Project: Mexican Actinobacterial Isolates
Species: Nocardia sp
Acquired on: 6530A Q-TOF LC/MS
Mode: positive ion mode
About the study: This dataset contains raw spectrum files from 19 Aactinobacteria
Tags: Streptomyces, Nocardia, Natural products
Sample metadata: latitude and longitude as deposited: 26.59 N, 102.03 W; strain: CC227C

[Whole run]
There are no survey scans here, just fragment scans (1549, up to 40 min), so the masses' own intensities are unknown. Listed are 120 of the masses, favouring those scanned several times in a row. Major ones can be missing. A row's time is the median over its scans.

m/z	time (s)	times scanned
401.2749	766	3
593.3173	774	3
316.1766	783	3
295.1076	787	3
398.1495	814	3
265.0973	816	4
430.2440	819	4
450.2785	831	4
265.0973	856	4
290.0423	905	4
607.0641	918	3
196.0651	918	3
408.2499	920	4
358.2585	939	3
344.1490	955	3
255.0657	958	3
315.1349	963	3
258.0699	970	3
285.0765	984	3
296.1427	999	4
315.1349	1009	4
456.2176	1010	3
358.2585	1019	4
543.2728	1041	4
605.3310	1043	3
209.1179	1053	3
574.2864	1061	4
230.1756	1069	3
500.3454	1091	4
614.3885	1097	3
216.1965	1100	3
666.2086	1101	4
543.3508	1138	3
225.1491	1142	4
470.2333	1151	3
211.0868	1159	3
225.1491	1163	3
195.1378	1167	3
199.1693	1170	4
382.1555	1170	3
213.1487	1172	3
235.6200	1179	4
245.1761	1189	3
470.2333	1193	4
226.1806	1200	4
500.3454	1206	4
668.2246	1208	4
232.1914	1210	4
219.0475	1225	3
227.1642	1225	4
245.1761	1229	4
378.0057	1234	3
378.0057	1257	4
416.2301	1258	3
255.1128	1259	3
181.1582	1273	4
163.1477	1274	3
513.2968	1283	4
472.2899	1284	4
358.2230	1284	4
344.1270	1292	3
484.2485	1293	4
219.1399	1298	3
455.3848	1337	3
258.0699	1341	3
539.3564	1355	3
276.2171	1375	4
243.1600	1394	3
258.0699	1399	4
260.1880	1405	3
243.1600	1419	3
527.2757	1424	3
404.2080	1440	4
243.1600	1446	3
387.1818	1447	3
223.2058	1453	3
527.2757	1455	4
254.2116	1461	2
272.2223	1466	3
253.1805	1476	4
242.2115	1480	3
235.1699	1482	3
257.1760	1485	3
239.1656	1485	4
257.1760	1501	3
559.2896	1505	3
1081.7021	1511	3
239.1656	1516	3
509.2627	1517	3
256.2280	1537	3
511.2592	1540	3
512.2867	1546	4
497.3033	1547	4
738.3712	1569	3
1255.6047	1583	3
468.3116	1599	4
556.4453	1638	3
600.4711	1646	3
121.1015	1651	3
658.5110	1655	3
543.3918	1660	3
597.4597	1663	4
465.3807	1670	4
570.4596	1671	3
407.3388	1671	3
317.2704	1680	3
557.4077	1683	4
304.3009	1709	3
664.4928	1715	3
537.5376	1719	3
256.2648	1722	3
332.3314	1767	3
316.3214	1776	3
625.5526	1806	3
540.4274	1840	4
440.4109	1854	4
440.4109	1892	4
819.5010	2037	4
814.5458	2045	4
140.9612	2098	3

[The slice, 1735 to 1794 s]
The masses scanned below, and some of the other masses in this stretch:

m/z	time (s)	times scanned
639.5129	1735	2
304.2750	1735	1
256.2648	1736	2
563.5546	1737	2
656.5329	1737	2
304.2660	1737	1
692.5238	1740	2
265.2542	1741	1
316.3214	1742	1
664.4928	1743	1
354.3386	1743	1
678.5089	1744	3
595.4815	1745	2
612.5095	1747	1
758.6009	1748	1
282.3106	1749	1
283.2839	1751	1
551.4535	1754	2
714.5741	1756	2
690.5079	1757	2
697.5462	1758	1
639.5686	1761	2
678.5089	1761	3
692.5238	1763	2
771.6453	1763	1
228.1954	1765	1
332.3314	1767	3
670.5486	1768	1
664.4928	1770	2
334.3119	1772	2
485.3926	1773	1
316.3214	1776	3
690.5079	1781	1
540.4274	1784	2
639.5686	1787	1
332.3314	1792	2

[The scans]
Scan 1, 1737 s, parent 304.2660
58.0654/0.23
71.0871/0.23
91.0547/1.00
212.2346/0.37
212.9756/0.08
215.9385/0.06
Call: Likely formula C20H33NO ([M+H]+, ion C20H34NO+). (p = 0.83).
Chance of each structure for C20H33NO [M+H]+:
- N-benzyltridecanamide, CCCCCCCCCCCCC(=O)NCc1ccccc1 (in silico), p=0.13
- N-(4-phenylbutyl)decanamide, CCCCCCCCCC(=O)NCCCCc1ccccc1, p=0.04
- none of these, p=0.83
Peak formulas, by exact mass:
- 58.0654 = C3H8N+
- 71.0871 = C5H11+
- 91.0547 = C7H7+
- 212.2346 = C14H30N+ (loss of C6H4O)

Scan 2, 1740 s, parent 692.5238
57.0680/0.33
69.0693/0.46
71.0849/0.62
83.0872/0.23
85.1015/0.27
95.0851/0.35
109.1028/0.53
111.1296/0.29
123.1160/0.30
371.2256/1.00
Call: Ion formula C37H75NO8P+; adduct and structure open. (p = 0.97). Class: Glycerophospholipids.
Peak formulas, by exact mass:
- 57.0680 = C4H9+
- 69.0693 = C5H9+
- 71.0849 = C5H11+
- 83.0872 = C6H11+
- 85.1015 = C6H13+
- 95.0851 = C7H11+
- 109.1028 = C8H13+
- 123.1160 = C9H15+

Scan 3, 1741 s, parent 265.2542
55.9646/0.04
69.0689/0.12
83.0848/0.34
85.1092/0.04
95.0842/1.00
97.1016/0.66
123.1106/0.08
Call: Likely formula C18H32O ([M+H]+, ion C18H33O+). (p = 0.87).
Peak formulas, by exact mass:
- 69.0689 = C5H9+
- 83.0848 = C6H11+
- 95.0842 = C7H11+
- 97.1016 = C7H13+

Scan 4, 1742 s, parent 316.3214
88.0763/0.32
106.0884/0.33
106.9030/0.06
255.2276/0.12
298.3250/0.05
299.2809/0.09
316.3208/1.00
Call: Best ion formula, uncertain: C19H42NO2+. A better scan would help confirm this.

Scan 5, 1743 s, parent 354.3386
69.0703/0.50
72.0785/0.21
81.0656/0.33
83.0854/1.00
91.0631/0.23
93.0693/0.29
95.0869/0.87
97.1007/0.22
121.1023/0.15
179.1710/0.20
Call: Best ion formula, uncertain: C22H44NO2+. (p = 0.81).
Peak formulas, by exact mass:
- 69.0703 = C5H9+
- 83.0854 = C6H11+
- 93.0693 = C7H9+
- 95.0869 = C7H11+
- 97.1007 = C7H13+
- 121.1023 = C9H13+

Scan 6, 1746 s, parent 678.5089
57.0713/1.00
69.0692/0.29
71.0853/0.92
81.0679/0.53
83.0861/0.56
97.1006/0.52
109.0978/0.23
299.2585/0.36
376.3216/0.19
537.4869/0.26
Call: Likely formula C36H72NO8P ([M+H]+, ion C36H73NO8P+). (p = 0.94). Class: Glycerophospholipids.
Peak formulas, by exact mass:
- 57.0713 = C4H9+
- 69.0692 = C5H9+
- 71.0853 = C5H11+
- 81.0679 = C6H9+
- 83.0861 = C6H11+
- 97.1006 = C7H13+
- 299.2585 = C18H35O3+
- 537.4869 = C34H65O4+

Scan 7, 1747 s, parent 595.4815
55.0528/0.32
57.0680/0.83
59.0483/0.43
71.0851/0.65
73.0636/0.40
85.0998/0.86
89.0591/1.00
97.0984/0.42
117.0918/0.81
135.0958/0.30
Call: Ion formula C32H67O9+; adduct and structure open. (p = 1.00). Class: Organooxygen compounds.
Peak formulas, by exact mass:
- 55.0528 = C4H7+
- 57.0680 = C4H9+
- 59.0483 = C3H7O+
- 71.0851 = C5H11+
- 73.0636 = C4H9O+
- 85.0998 = C6H13+
- 117.0918 = C6H13O2+

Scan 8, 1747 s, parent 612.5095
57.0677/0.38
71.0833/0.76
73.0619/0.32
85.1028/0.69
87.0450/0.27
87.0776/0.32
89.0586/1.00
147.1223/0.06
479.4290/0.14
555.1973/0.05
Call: Best ion formula, uncertain: C32H70NO9+. Another ion of the same compound would help confirm this. (p = 0.74).
Peak formulas, by exact mass:
- 85.1028 = C6H13+
- 87.0450 = C4H7O2+

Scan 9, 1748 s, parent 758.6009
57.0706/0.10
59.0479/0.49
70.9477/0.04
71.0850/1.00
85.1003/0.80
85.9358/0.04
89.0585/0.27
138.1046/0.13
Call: Likely formula C39H80O12 ([M+NH4]+, ion C39H84NO12+). (p = 0.86). Class: Organooxygen compounds.
Chance of each structure for C39H80O12 [M+NH4]+:
- CCCCCCCCCCCCOCC(C)OCC(C)OCC(C)OCC(C)OCC(C)OCCOCCOCCOCCOCCOCCO, p=0.49
- none of these, p=0.51
Peak formulas, by exact mass:
- 57.0706 = C4H9+
- 59.0479 = C3H7O+
- 71.0850 = C5H11+
- 85.1003 = C6H13+
- 89.0585 = C4H9O2+

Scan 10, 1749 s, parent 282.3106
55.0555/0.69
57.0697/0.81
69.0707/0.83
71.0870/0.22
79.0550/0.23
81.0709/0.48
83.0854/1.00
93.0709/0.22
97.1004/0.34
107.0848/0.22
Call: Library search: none. No formula scored well. Low-mass fragments fit 81.0709 C6H9+, 79.0550 C6H7+, 71.0870 C5H11+, 69.0707 C5H9+, 57.0697 C4H9+, 55.0555 C4H7+.

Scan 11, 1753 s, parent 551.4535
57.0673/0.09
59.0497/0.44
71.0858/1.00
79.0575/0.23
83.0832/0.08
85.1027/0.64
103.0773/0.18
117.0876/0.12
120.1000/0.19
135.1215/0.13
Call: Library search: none. No formula scored well. Low-mass fragments fit 120.1000 C5H14NO2+, 85.1027 C6H13+, 71.0858 C5H11+, 59.0497 C3H7O+.

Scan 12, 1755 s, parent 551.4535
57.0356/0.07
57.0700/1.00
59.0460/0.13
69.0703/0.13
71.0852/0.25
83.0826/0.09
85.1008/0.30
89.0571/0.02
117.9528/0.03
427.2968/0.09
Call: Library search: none. No formula scored well. Low-mass fragments fit 85.1008 C6H13+, 71.0852 C5H11+, 69.0703 C5H9+, 57.0700 C4H9+.

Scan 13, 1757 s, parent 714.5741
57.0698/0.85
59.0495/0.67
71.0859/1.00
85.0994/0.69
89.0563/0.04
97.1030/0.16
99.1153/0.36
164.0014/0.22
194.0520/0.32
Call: Likely formula C37H76O11 ([M+NH4]+, ion C37H80NO11+). (p = 0.94). Class: Organooxygen compounds.
Peak formulas, by exact mass:
- 57.0698 = C4H9+
- 59.0495 = C3H7O+
- 71.0859 = C5H11+
- 85.0994 = C6H13+
- 99.1153 = C7H15+

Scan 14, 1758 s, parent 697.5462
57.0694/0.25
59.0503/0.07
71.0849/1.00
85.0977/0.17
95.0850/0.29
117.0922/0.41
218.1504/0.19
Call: Comes out with scan 13, and together they fit one molecule, C37H76O11, as [M+NH4]+ there and [M+H]+ here. The ion is then C37H77O11+.
Peak formulas, by exact mass:
- 57.0694 = C4H9+
- 59.0503 = C3H7O+
- 71.0849 = C5H11+
- 95.0850 = C7H11+
- 117.0922 = C6H13O2+

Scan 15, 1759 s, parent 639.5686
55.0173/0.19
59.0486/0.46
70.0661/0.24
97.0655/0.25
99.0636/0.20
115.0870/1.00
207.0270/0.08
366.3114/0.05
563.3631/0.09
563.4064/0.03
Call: Best ion formula, uncertain: C38H75N2O5+. (p = 0.63).
Chance of each structure for C38H74N2O5 [M+H]+:
- 5-amino-2-(9-undecanoyloxydocosanoylamino)pentanoic acid, CCCCCCCCCCCCCC(CCCCCCCC(=O)NC(CCCN)C(=O)O)OC(=O)CCCCCCCCCC, p=0.14
- 5-amino-2-(9-decanoyloxytricosanoylamino)pentanoic acid, CCCCCCCCCCCCCCC(CCCCCCCC(=O)NC(CCCN)C(=O)O)OC(=O)CCCCCCCCC, p=0.05
- 5-amino-2-(7-tricosanoyloxydecanoylamino)pentanoic acid, CCCCCCCCCCCCCCCCCCCCCCC(=O)OC(CCC)CCCCCC(=O)NC(CCCN)C(=O)O, p=0.05
- CCCCCCCCCCCCCCCC(=O)OC(CCCCCCCCCCCCCC)CC(=O)NC(CCCN)C(=O)O, p=0.05
- 5-amino-2-(9-dodecanoyloxyhenicosanoylamino)pentanoic acid, CCCCCCCCCCCCC(CCCCCCCC(=O)NC(CCCN)C(=O)O)OC(=O)CCCCCCCCCCC, p=0.04
- none of these, p=0.67
Peak formulas, by exact mass:
- 55.0173 = C3H3O+
- 59.0486 = C3H7O+
- 70.0661 = C4H8N+
- 97.0655 = C6H9O+
- 115.0870 = C5H11N2O+

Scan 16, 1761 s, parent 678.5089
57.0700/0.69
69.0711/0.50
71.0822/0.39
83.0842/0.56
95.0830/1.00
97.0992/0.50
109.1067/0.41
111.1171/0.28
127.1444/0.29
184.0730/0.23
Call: Ion formula C36H73NO8P+; adduct and structure open. (p = 0.97). Class: Glycerophospholipids.
Peak formulas, by exact mass:
- 57.0700 = C4H9+
- 69.0711 = C5H9+
- 83.0842 = C6H11+
- 97.0992 = C7H13+
- 111.1171 = C8H15+
- 184.0730 = C5H15NO4P+

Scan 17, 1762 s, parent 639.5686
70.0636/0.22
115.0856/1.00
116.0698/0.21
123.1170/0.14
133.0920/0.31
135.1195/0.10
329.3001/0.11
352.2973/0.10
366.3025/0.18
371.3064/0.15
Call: Best ion formula, uncertain: C38H75N2O5+. (p = 0.71). Class: Carboxylic acids and derivatives. A better scan would help confirm this.
Chance of each structure for C38H74N2O5 [M+H]+:
- 5-amino-2-(9-undecanoyloxydocosanoylamino)pentanoic acid, CCCCCCCCCCCCCC(CCCCCCCC(=O)NC(CCCN)C(=O)O)OC(=O)CCCCCCCCCC, p=0.09
- 5-amino-2-(9-decanoyloxytricosanoylamino)pentanoic acid, CCCCCCCCCCCCCCC(CCCCCCCC(=O)NC(CCCN)C(=O)O)OC(=O)CCCCCCCCC, p=0.06
- 5-amino-2-(7-tricosanoyloxydecanoylamino)pentanoic acid, CCCCCCCCCCCCCCCCCCCCCCC(=O)OC(CCC)CCCCCC(=O)NC(CCCN)C(=O)O, p=0.05
- CCCCCCCCCCCCCCC(=O)OC(CCCCCCCCC)CCCCCCCC(=O)NC(CCCN)C(=O)O, p=0.04
- 5-amino-2-(9-dodecanoyloxyhenicosanoylamino)pentanoic acid, CCCCCCCCCCCCC(CCCCCCCC(=O)NC(CCCN)C(=O)O)OC(=O)CCCCCCCCCCC, p=0.03
- none of these, p=0.73
Peak formulas, by exact mass:
- 70.0636 = C4H8N+
- 115.0856 = C5H11N2O+
- 116.0698 = C5H10NO2+
- 123.1170 = C9H15+
- 366.3025 = C22H40NO3+

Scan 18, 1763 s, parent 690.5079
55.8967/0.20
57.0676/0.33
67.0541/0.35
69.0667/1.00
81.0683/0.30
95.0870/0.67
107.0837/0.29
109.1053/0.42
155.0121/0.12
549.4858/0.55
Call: phosphatidylethanolamine; PE 32:1; C37H72NO8P; [M+H]+. Sum composition; the individual chains are not resolved.
Peak formulas, by exact mass:
- 67.0541 = C5H7+
- 81.0683 = C6H9+
- 95.0870 = C7H11+
- 107.0837 = C8H11+
- 549.4858 = C35H65O4+

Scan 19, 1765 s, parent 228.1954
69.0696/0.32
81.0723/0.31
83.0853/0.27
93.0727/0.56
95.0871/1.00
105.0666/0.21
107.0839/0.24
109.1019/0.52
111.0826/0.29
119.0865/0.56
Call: Ion formula C13H26NO2+; adduct and structure open. (p = 1.00).
Peak formulas, by exact mass:
- 69.0696 = C5H9+
- 83.0853 = C6H11+
- 95.0871 = C7H11+
- 107.0839 = C8H11+
- 109.1019 = C8H13+
- 119.0865 = C9H11+

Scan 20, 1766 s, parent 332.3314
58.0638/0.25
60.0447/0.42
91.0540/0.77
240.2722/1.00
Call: [M]+ of C23H42N; probably Benzyl-dimethyl-tetradecylammonium, CCCCCCCCCCCCCC[N+](C)(C)Cc1ccccc1 or a near isomer. Some main peaks are unassigned, so the spectrum may be mixed.

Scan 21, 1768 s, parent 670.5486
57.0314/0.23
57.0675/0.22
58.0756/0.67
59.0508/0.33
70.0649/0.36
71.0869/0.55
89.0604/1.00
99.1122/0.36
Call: Best ion formula, uncertain: C35H76NO10+. (p = 0.74).
Peak formulas, by exact mass:
- 59.0508 = C3H7O+
- 71.0869 = C5H11+

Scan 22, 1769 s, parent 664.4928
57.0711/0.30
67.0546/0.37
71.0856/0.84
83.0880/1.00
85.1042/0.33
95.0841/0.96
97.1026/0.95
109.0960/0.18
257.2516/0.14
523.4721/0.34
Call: Fragments are those of a phosphatidylethanolamine. Mass fits PE 30:0, C35H70NO8P, as [M+H]+. Sum composition; the individual chains are not resolved.
Peak formulas, by exact mass:
- 57.0711 = C4H9+
- 67.0546 = C5H7+
- 71.0856 = C5H11+
- 95.0841 = C7H11+
- 97.1026 = C7H13+
- 523.4721 = C33H63O4+

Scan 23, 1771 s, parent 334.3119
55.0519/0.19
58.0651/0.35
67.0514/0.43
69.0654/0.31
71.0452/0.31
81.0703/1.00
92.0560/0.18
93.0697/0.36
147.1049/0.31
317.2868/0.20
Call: Ion formula C22H40NO+; adduct and structure open. A better scan would help confirm this. (p = 0.97).
Peak formulas, by exact mass:
- 58.0651 = C3H8N+
- 81.0703 = C6H9+
- 93.0697 = C7H9+
- 317.2868 = C22H37O+ (loss of NH3)

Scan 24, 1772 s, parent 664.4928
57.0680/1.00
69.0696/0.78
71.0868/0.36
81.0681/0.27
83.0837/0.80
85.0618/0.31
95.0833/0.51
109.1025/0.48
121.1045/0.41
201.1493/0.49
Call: Best ion formula, uncertain: C35H71NO8P+. (p = 0.85). Class: Glycerophospholipids.
Peak formulas, by exact mass:
- 57.0680 = C4H9+
- 69.0696 = C5H9+
- 71.0868 = C5H11+
- 81.0681 = C6H9+
- 83.0837 = C6H11+
- 109.1025 = C8H13+
- 201.1493 = C11H21O3+

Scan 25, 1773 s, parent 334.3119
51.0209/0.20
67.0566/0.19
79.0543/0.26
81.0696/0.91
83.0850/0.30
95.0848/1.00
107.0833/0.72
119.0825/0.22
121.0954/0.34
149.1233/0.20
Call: Best ion formula, uncertain: C22H40NO+. (p = 0.85).
Peak formulas, by exact mass:
- 79.0543 = C6H7+
- 81.0696 = C6H9+
- 83.0850 = C6H11+
- 95.0848 = C7H11+

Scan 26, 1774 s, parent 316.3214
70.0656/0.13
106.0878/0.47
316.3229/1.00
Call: Likely formula C19H41NO2 ([M+H]+, ion C19H42NO2+). A better scan would help confirm this. (p = 0.84).
Chance of each structure:
- 2-[2-hydroxyethyl(pentadecyl)amino]ethanol, CCCCCCCCCCCCCCCN(CCO)CCO as [M+H]+, p=0.30
- FA 19:0, CCCCCCCCCCCCCCCCCCC(=O)O as [M+NH4]+, p=0.11
- Methyl stearate, CCCCCCCCCCCCCCCCCC(=O)OC as [M+NH4]+, p=0.10
- none of these, p=0.49
Peak formulas, by exact mass:
- 70.0656 = C4H8N+
- 106.0878 = C4H12NO2+
- 316.3229 = C19H42NO2+ precursor

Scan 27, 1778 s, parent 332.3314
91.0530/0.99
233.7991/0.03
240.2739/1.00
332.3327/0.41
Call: Ion formula C23H42N+; adduct and structure open.

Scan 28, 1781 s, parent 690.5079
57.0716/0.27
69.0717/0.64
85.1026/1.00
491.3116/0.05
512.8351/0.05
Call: Best ion formula, uncertain: C37H73NO8P+. (p = 0.89). Class: Glycerophospholipids.
Peak formulas, by exact mass:
- 57.0716 = C4H9+
- 85.1026 = C6H13+
- 491.3116 = C25H48O7P+

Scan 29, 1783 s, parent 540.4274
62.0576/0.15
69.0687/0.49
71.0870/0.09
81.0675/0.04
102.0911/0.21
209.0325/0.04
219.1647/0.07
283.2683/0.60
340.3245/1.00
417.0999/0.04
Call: Ion formula C31H58NO6+; adduct and structure open. A better scan would help confirm this. Some main peaks are unassigned, so the spectrum may be mixed.

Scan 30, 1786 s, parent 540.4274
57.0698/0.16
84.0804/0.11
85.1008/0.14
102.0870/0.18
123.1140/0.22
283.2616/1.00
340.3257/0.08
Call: Likely formula C31H57NO6 ([M+H]+, ion C31H58NO6+). (p = 0.80).
Chance of each structure for C31H57NO6 [M+H]+:
- CCCCCCCCCCCCCCCC(=O)OCCN1C(C)(C)CC(OC(=O)CCC(=O)O)CC1(C)C (in silico), p=0.18
- none of these, p=0.82
Peak formulas, by exact mass:
- 57.0698 = C4H9+
- 84.0804 = C5H10N+
- 85.1008 = C6H13+
- 283.2616 = C18H35O2+

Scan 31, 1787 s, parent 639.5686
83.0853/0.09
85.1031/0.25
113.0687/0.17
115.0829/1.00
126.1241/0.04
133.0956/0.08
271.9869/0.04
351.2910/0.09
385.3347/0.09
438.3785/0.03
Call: Best ion formula, uncertain: C38H75N2O5+.

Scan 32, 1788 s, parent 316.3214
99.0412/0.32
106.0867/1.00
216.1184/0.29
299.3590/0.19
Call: Best ion formula, uncertain: C19H42NO2+. (p = 0.64).
Peak formulas, by exact mass:
- 106.0867 = C4H12NO2+

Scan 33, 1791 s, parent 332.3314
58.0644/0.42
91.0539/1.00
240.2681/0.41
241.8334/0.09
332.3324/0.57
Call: [M]+ of C23H42N; a weak lead is Benzyl-dimethyl-tetradecylammonium, CCCCCCCCCCCCCC[N+](C)(C)Cc1ccccc1 or something close to it. (p = 0.70). Class: Benzene and substituted derivatives.
Peak formulas, by exact mass:
- 58.0644 = C3H8N+
- 91.0539 = C7H7+
- 240.2681 = C16H34N+ (loss of C7H8)
- 332.3324 = C23H42N+ precursor

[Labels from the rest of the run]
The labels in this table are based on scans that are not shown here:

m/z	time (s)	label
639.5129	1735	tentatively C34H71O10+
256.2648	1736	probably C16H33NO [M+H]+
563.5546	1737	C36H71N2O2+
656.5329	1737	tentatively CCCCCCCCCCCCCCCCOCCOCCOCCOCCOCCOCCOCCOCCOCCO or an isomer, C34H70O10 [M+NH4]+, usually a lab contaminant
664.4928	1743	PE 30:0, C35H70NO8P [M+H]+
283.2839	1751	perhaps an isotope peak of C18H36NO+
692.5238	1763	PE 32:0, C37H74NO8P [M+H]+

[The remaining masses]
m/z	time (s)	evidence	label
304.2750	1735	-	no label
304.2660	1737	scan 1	probably C20H33NO [M+H]+
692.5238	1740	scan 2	C37H75NO8P+
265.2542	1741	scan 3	probably C18H32O [M+H]+
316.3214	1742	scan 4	tentatively C19H42NO2+
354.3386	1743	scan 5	tentatively C22H44NO2+
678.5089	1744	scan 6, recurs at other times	probably C36H72NO8P [M+H]+ (perhaps background, or a peak's tail)
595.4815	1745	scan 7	C32H67O9+
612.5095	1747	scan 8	tentatively C32H70NO9+
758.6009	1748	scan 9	probably C39H80O12 [M+NH4]+
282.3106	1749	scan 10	no label
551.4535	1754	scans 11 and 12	no label
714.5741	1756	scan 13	probably C37H76O11 [M+NH4]+
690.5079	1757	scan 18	PE 32:1, C37H72NO8P [M+H]+
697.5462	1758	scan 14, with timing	probably [M+H]+ of the molecule that gives 714.5741 (C37H76O11)
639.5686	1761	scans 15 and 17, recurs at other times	tentatively C38H75N2O5+ (perhaps background, or a peak's tail)
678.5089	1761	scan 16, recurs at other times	C36H73NO8P+ (perhaps background, or a peak's tail)
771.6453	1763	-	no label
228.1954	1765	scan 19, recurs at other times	C13H26NO2+ (perhaps background, or a peak's tail)
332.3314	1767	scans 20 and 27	likely Benzyl-dimethyl-tetradecylammonium or an isomer, C23H42N [M]+ (the spectrum may be mixed), usually a lab contaminant
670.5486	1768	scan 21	tentatively C35H76NO10+
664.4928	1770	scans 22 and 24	PE 30:0, C35H70NO8P [M+H]+
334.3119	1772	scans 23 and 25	probably C22H40NO+
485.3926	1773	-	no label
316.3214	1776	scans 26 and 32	probably C19H41NO2 [M+H]+
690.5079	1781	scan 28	tentatively C37H73NO8P+
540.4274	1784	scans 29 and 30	probably C31H57NO6 [M+H]+
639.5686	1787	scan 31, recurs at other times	tentatively C38H75N2O5+ (perhaps background, or a peak's tail)
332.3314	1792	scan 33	tentatively Benzyl-dimethyl-tetradecylammonium or an isomer, C23H42N [M]+, usually a lab contaminant

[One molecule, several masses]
- At 1756 s, 2 masses probably come from one molecule, C37H76O11: 714.5741 [M+NH4]+ and 697.5462 [M+H]+.